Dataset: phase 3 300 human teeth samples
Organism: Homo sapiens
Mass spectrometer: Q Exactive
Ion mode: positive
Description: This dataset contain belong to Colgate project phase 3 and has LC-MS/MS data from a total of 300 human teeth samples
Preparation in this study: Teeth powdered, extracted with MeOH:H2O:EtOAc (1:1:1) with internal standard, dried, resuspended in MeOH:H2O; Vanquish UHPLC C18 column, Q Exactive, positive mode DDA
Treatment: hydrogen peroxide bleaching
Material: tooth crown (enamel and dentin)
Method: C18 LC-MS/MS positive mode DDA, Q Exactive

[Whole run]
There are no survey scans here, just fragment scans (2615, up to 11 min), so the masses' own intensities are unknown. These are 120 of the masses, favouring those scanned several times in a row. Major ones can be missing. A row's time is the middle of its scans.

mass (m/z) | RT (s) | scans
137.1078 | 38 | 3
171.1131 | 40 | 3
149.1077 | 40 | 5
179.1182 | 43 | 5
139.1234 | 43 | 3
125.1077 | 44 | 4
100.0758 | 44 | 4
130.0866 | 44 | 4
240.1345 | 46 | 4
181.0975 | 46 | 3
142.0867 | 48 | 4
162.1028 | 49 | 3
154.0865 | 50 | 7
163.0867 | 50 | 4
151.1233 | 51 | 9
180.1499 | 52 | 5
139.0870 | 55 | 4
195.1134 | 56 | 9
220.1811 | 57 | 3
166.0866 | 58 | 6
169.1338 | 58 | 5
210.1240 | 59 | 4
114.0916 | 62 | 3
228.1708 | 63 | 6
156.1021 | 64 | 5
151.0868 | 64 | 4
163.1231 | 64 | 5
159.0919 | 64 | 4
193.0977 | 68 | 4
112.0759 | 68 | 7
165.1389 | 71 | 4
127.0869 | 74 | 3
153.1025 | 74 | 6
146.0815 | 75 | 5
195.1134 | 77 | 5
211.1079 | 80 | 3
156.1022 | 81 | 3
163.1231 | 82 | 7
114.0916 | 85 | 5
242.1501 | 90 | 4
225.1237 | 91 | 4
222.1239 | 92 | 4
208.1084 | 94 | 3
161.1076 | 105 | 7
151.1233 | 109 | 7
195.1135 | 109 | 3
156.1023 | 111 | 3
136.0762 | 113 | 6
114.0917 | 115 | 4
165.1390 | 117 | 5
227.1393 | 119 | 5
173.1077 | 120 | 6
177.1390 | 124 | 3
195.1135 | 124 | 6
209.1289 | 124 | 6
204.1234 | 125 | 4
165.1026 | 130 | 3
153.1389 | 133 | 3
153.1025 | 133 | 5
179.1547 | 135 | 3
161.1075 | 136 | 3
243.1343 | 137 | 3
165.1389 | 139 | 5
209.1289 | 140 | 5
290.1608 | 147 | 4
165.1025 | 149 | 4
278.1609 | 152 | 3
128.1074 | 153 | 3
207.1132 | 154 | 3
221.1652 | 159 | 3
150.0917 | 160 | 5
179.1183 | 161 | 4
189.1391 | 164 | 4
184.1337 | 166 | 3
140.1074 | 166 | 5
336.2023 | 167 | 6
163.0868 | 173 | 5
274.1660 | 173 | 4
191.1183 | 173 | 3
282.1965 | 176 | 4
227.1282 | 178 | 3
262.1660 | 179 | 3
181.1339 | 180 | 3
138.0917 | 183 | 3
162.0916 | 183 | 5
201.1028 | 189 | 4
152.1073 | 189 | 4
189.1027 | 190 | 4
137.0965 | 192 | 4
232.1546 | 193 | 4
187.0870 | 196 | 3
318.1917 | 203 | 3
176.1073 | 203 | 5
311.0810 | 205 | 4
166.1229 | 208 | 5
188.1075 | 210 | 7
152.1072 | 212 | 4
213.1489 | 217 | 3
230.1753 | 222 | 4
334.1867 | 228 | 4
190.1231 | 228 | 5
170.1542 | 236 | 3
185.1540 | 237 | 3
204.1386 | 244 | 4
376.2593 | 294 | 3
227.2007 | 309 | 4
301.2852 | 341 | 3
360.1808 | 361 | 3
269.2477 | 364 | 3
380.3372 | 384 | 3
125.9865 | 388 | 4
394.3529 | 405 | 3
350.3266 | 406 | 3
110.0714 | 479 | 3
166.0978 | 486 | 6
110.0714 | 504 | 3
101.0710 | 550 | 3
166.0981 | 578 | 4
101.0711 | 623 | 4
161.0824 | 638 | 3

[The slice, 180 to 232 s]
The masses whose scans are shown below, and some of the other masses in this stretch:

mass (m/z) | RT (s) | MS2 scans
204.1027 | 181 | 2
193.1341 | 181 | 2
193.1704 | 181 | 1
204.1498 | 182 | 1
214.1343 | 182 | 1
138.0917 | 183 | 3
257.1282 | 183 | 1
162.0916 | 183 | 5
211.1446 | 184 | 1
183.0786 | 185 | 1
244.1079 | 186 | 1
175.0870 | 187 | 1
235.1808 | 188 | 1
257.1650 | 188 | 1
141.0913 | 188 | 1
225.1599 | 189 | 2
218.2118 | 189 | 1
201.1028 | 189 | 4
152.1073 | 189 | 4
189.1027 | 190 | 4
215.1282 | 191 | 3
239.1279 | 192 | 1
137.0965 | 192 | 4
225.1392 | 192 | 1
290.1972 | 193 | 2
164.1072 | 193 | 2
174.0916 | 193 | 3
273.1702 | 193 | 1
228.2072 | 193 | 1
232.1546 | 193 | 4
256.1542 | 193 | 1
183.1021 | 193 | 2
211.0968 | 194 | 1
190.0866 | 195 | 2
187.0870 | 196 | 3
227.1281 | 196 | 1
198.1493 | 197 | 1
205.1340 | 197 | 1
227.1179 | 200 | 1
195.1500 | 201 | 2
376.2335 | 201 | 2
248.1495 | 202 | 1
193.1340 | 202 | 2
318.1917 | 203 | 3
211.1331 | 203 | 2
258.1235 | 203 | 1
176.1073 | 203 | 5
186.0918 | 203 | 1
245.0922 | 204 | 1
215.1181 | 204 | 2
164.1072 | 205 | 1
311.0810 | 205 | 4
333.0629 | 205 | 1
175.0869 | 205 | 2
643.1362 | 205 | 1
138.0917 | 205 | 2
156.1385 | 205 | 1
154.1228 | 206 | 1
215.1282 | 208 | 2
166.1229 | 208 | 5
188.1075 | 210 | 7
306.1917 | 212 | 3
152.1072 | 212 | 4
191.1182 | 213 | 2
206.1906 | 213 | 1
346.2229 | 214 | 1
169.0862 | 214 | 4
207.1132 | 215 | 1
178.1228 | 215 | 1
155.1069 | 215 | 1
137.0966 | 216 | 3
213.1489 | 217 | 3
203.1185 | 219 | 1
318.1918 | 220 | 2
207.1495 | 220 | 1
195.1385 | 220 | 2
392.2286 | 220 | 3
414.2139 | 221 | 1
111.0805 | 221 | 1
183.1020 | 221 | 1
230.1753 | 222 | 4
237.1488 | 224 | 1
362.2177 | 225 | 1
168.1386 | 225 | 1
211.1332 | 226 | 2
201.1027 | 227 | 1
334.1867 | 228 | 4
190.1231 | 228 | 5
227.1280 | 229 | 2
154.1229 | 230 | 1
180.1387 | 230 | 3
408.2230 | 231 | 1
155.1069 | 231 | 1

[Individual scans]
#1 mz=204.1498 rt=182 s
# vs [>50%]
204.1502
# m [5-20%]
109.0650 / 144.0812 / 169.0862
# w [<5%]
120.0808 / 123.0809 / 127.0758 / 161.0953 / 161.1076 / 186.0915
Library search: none. No formula scored well. Fragments with one fitting formula: 161.1076 C10H13N2+, 144.0812 C10H10N+, 120.0808 C8H10N+. Often a marker: 120.0808 (phenylalanine immonium); isomers are possible.

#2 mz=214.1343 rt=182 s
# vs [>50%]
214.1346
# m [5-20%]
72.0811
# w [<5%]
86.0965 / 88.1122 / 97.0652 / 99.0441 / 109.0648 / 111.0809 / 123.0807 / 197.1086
Ion formula probably C13H16N3+. This scan alone may not settle the call.

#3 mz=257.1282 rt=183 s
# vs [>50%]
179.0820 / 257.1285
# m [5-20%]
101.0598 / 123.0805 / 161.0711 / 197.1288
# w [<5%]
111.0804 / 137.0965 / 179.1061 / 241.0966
Ion formula probably C15H17N2O2+.

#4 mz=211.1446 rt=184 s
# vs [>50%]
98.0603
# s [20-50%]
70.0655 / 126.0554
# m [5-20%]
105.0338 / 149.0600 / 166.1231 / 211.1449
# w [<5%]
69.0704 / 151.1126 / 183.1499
Likely formula C11H18N2O2 ([M+H]+, ion C11H19N2O2+). Class: Carboxylic acids and derivatives.

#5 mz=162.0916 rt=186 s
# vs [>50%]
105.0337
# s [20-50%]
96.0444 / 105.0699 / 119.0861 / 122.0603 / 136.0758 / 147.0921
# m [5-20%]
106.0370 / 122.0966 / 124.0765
Likely formula C10H11NO ([M+H]+, ion C10H12NO+).

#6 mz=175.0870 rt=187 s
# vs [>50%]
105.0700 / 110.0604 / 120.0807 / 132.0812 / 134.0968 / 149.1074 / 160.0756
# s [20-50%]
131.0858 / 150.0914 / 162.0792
Ion formula probably C10H11N2O+.

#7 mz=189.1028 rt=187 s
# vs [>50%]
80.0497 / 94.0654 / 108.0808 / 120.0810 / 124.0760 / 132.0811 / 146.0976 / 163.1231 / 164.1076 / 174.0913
The ion is C11H13N2O+. This scan alone may not settle the call.

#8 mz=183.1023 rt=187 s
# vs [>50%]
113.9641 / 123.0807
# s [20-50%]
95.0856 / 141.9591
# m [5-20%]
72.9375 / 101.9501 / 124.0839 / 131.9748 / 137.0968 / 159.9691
Likely formula C10H14O3 ([M+H]+, ion C10H15O3+). Some main peaks are unassigned, so the spectrum may be mixed.

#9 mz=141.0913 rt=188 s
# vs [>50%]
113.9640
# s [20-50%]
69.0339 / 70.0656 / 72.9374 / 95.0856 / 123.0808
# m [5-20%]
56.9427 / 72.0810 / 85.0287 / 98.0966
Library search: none. No formula scored well. Precursor loses H2O to 123.0808, CH2O2 to 95.0856, C4H8 to 85.0287. Fragments with one fitting formula: 123.0808 C8H11O+, 95.0856 C7H11+, 72.0810 C4H10N+, 70.0656 C4H8N+, 69.0339 C4H5O+. Often a marker: 70.0656 (proline immonium); isomers are possible.

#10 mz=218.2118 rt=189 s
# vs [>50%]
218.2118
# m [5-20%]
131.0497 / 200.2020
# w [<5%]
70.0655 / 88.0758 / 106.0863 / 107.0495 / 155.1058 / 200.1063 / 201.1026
The ion is C12H28NO2+.

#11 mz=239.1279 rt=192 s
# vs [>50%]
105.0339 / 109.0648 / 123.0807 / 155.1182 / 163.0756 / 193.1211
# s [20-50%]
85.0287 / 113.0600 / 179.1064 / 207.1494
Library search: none. No formula scored well. Precursor loses C2H4O2 to 179.1064. Fragments with one fitting formula: 123.0807 C8H11O+, 113.0600 C6H9O2+, 85.0287 C4H5O2+.

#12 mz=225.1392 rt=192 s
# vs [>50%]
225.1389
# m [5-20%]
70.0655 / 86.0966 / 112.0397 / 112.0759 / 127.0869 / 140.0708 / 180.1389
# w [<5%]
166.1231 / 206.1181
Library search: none. No formula scored well. Fragments with one fitting formula: 86.0966 C5H12N+. Often a marker: 86.0966 (leucine or isoleucine immonium); isomers are possible.

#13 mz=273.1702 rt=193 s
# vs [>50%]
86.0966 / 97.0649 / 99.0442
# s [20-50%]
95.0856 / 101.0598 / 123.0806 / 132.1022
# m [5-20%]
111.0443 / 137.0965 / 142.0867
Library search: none. No formula scored well. Fragments with one fitting formula: 137.0965 C9H13O+, 111.0443 C6H7O2+, 99.0442 C5H7O2+, 95.0856 C7H11+, 86.0966 C5H12N+. Often a marker: 86.0966 (leucine or isoleucine immonium); isomers are possible.

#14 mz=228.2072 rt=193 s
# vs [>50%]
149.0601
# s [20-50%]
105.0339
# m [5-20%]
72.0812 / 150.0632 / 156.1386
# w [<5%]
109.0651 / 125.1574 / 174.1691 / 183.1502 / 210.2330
Ion formula probably C12H26N3O+. This scan alone may not settle the call. Some main peaks are unassigned, so the spectrum may be mixed.

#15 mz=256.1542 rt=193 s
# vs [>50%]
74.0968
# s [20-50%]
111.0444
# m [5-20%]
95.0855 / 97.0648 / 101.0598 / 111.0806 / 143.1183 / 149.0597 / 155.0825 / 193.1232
Ion formula probably C13H22NO4+. This ion alone may not settle the call.

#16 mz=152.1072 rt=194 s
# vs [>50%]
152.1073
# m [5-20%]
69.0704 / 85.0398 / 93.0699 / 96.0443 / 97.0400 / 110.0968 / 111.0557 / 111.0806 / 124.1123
The ion is C9H14NO+.

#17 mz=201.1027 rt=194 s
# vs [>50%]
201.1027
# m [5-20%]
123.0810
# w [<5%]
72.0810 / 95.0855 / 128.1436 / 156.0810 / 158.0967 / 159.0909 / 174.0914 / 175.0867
The ion is C12H13N2O+. This scan alone may not settle the call.

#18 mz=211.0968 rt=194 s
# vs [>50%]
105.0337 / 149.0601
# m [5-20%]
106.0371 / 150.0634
Likely 2-(2-Hydroxyethoxy)ethyl benzoate, O=C(OCCOCCO)c1ccccc1 (C11H14O4, [M+H]+). Class: Benzene and substituted derivatives.
Ranked candidates for C11H14O4 [M+H]+:
  2-(2-Hydroxyethoxy)ethyl benzoate, O=C(OCCOCCO)c1ccccc1 0.76
  other 0.24

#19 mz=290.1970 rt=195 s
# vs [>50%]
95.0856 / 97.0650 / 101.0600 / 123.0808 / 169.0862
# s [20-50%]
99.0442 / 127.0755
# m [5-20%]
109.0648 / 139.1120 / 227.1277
Likely formula C14H24O5 ([M+NH4]+, ion C14H28NO5+).

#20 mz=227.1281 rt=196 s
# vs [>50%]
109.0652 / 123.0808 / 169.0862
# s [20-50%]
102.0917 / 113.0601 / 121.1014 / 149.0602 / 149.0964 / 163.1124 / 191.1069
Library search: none. No formula scored well. Precursor loses 2 H2O to 191.1069, CH2O2 + H2O to 163.1124. Fragments with one fitting formula: 163.1124 C11H15O+, 149.0964 C10H13O+, 123.0808 C8H11O+, 121.1014 C9H13+, 109.0652 C7H9O+.

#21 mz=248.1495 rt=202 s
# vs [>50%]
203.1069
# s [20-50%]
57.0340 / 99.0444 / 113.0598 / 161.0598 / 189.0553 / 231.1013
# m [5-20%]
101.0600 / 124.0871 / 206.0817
Ion formula probably C11H22NO5+. This scan alone may not settle the call.

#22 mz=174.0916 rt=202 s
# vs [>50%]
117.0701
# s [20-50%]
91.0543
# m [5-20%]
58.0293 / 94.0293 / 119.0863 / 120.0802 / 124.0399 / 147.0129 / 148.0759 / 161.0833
Tentatively Fenmetramide, CC1NC(=O)COC1c1ccccc1 (C11H13NO2, [M+H-H2O]+).
Ranked candidates for C11H13NO2 [M+H-H2O]+:
  Fenmetramide, CC1NC(=O)COC1c1ccccc1 0.57
  other 0.43

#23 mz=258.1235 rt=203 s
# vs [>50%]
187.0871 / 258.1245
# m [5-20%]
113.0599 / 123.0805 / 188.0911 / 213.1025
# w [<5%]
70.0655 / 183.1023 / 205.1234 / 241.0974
Likely formula C14H15N3O2 ([M+H]+, ion C14H16N3O2+).

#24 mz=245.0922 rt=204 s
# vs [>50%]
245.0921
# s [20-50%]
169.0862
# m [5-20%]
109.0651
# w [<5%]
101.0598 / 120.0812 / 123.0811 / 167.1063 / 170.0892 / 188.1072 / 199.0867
The ion is C13H13N2O3+.

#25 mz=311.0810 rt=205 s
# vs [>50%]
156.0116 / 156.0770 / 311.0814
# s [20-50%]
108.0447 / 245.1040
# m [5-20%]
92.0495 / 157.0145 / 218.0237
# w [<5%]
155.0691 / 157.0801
Neutral formula C12H14N4O4S ([M+H]+); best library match Sulfadimethoxine, SMILES COc1cc(NS(=O)(=O)c2ccc(N)cc2)nc(OC)n1. Ambiguous: Sulfadoxine (COc1ncnc(NS(=O)(=O)c2ccc(N)cc2)c1OC) fits too. Belongs to Benzenoids > Benzene and substituted derivatives.

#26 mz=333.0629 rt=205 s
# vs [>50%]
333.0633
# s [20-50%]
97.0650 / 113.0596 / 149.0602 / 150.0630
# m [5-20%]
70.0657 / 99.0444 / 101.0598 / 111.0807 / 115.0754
Appears at about the same time as scan 25, and together they fit one molecule, C12H14N4O4S, as [M+H]+ there and [M+Na]+ here. Tentatively Sulfadimethoxine, COc1cc(NS(=O)(=O)c2ccc(N)cc2)nc(OC)n1 (C12H14N4O4S, [M+Na]+). Class: Benzene and substituted derivatives. This ion alone may not settle the call.

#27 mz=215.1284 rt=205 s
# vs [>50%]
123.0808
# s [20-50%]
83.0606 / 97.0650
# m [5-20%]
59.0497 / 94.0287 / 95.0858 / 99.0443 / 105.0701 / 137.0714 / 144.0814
Likely formula C11H18O4 ([M+H]+, ion C11H19O4+).

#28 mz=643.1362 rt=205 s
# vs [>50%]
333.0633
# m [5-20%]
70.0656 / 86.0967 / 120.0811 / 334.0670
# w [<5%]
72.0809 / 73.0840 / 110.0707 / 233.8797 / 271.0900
Comes out with scan 25, and together they fit one molecule, C12H14N4O4S, as [M+H]+ there and [2M+Na]+ here. The ion is then C24H28N8NaO8S2+.

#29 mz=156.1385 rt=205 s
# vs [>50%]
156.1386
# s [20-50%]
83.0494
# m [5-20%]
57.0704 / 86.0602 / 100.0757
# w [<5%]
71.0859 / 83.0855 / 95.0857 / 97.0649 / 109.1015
Likely formula C9H17NO ([M+H]+, ion C9H18NO+).

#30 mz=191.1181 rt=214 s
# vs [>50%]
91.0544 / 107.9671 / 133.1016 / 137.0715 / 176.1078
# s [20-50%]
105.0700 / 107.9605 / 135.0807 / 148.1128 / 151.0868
Ion formula probably C11H15N2O+.

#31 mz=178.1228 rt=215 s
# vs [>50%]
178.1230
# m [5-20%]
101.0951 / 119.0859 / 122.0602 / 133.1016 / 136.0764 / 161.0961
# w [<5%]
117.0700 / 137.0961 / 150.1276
The ion is C11H16NO+.

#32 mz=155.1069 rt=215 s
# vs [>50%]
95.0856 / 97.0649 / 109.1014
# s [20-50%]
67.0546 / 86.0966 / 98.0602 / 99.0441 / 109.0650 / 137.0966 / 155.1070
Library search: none. No formula scored well. Precursor loses H2O to 137.0966, CH2O2 to 109.1014, C4H8 to 99.0441, C2H4O2 to 95.0856. Fragments with one fitting formula: 137.0966 C9H13O+, 109.1014 C8H13+, 98.0602 C5H8NO+, 95.0856 C7H11+, 67.0546 C5H7+.

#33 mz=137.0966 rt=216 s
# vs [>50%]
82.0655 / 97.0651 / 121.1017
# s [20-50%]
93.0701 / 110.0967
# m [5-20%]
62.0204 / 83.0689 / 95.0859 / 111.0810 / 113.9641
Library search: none. No formula scored well. Precursor loses C2H2O to 95.0859. Fragments with one fitting formula: 121.1017 C9H13+, 111.0810 C7H11O+, 97.0651 C6H9O+, 93.0701 C7H9+, 82.0655 C5H8N+.

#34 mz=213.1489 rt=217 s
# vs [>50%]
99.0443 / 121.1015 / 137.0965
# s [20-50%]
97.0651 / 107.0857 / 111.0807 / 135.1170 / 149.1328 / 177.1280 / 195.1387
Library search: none. No formula scored well. Precursor loses H2O to 195.1387, 2 H2O to 177.1280, CH2O2 + H2O to 149.1328. Fragments with one fitting formula: 149.1328 C11H17+, 137.0965 C9H13O+, 121.1015 C9H13+, 99.0443 C5H7O2+, 97.0651 C6H9O+.

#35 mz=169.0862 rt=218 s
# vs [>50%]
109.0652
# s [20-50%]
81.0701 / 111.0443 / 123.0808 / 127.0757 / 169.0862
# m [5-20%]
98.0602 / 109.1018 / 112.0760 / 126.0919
The ion is C9H13O3+.

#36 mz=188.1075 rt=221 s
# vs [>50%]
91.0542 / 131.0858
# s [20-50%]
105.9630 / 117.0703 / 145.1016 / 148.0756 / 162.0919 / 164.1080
The ion is C12H14NO+.

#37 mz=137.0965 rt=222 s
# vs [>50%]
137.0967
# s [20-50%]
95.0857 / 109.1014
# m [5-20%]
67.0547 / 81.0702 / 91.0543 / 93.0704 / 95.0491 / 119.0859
The ion is C9H13O+.

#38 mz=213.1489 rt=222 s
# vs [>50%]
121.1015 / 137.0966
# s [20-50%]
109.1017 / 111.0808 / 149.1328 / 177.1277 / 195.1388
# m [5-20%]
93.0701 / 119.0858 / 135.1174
Likely formula C12H20O3 ([M+H]+, ion C12H21O3+).

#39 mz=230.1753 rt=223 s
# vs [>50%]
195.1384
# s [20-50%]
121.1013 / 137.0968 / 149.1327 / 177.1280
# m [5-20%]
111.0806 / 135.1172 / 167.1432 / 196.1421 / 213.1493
Likely formula C12H20O3 ([M+NH4]+, ion C12H24NO3+). Class: Lactones.

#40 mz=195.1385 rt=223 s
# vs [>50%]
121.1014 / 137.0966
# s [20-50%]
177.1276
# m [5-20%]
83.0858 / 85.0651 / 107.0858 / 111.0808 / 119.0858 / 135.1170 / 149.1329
Appears at about the same time as scan 39, and the two masses fit one molecule, C12H20O3, as [M+NH4]+ there and [M+H-H2O]+ here. That would make the ion C12H19O2+.

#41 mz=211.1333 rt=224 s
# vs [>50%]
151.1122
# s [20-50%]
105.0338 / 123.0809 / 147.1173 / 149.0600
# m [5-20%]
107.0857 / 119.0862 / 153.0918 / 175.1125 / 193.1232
The ion is C12H19O3+.

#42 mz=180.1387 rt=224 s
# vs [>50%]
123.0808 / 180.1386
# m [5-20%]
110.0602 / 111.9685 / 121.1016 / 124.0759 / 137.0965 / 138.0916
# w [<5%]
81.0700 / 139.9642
The ion is C11H18NO+.

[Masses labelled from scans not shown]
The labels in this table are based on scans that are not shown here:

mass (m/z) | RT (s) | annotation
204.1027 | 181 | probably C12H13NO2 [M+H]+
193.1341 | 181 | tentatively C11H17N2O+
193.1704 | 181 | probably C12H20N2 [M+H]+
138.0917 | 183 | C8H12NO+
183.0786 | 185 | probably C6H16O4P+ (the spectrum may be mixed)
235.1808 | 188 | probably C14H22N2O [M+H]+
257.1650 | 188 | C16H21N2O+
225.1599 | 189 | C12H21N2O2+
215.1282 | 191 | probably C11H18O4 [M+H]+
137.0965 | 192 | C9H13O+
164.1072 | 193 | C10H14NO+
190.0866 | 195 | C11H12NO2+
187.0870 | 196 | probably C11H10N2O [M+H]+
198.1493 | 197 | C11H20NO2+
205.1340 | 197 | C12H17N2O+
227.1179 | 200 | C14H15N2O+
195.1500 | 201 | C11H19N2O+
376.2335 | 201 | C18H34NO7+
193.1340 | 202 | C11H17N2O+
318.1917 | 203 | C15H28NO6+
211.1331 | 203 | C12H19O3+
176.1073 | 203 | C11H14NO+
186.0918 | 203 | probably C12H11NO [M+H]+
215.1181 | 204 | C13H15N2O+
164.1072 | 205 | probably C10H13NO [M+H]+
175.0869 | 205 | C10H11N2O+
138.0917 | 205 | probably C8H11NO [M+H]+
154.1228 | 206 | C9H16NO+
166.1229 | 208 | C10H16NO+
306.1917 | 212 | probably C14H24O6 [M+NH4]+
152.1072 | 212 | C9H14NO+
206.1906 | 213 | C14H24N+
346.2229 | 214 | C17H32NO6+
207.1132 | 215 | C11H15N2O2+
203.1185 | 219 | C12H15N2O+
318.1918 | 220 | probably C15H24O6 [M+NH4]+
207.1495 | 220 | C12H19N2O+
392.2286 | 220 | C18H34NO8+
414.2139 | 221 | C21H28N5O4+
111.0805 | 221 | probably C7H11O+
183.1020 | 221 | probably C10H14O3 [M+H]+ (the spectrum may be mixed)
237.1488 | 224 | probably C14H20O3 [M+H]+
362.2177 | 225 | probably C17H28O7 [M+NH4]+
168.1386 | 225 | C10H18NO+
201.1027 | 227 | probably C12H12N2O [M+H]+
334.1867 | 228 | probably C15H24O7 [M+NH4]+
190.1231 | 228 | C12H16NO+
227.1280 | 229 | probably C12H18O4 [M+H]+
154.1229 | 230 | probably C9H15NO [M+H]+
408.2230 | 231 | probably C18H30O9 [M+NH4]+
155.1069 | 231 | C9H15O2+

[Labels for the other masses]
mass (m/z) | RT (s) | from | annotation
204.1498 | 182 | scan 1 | unlabelled
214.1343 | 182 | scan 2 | tentatively C13H16N3+
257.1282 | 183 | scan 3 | tentatively C15H17N2O2+
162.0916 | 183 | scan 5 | probably C10H11NO [M+H]+
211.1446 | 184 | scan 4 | probably C11H18N2O2 [M+H]+
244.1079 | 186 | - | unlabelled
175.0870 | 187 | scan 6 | tentatively C10H11N2O+
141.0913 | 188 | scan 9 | unlabelled
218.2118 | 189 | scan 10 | probably C12H28NO2+
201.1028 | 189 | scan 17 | probably C12H13N2O+
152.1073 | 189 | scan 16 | C9H14NO+
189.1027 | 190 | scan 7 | probably C11H13N2O+
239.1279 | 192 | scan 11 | unlabelled
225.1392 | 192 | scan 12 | unlabelled
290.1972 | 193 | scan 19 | probably C14H24O5 [M+NH4]+
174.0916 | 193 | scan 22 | tentatively Fenmetramide, C11H13NO2 [M+H-H2O]+
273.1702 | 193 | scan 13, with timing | probably [M+H]+ of the molecule that gives 290.1972 (C14H24O5)
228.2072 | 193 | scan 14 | tentatively C12H26N3O+ (the spectrum may be mixed)
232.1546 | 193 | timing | probably [M+NH4]+ of the molecule that gives 215.1282 (C11H18O4)
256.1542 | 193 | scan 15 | tentatively C13H22NO4+
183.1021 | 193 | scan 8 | probably C10H14O3 [M+H]+ (the spectrum may be mixed)
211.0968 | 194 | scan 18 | likely 2-(2-Hydroxyethoxy)ethyl benzoate, C11H14O4 [M+H]+, usually a lab contaminant
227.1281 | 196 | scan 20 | unlabelled
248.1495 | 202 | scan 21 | tentatively C11H22NO5+
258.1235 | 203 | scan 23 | probably C14H15N3O2 [M+H]+
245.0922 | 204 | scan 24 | probably C13H13N2O3+
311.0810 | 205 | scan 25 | putatively Sulfadimethoxine or an isomer, C12H14N4O4S [M+H]+, often an added standard
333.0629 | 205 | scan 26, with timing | probably [M+Na]+ of the molecule that gives 311.0810 (putatively Sulfadimethoxine or an isomer), often an added standard
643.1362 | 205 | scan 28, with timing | probably [2M+Na]+ of the molecule that gives 311.0810 (putatively Sulfadimethoxine or an isomer), often an added standard
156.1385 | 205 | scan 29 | probably C9H17NO [M+H]+
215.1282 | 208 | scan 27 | probably C11H18O4 [M+H]+
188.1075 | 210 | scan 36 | C12H14NO+
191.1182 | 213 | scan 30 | tentatively C11H15N2O+
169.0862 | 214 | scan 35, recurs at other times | C9H13O3+ (perhaps background, or a peak's tail)
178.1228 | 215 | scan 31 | C11H16NO+
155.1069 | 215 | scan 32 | unlabelled
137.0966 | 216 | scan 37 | C9H13O+
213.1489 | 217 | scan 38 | probably C12H20O3 [M+H]+
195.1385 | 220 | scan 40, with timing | probably [M+H-H2O]+ of the molecule that gives 230.1753 (C12H20O3)
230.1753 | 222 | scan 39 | probably C12H20O3 [M+NH4]+
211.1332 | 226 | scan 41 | C12H19O3+
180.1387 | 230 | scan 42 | C11H18NO+

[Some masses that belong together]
- At 191 s, 2 masses probably come from one molecule, C11H18O4: 215.1282 [M+H]+ and 232.1546 [M+NH4]+.
- At 193 s, 2 masses probably come from one molecule, C14H24O5: 290.1972 [M+NH4]+ and 273.1702 [M+H]+.
- At 205 s, 3 masses probably come from one molecule, putatively Sulfadimethoxine or an isomer (C12H14N4O4S), often an added standard: 311.0810 [M+H]+, 333.0629 [M+Na]+ and 643.1362 [2M+Na]+.
- At 222 s, 2 masses probably come from one molecule, C12H20O3: 230.1753 [M+NH4]+ and 195.1385 [M+H-H2O]+.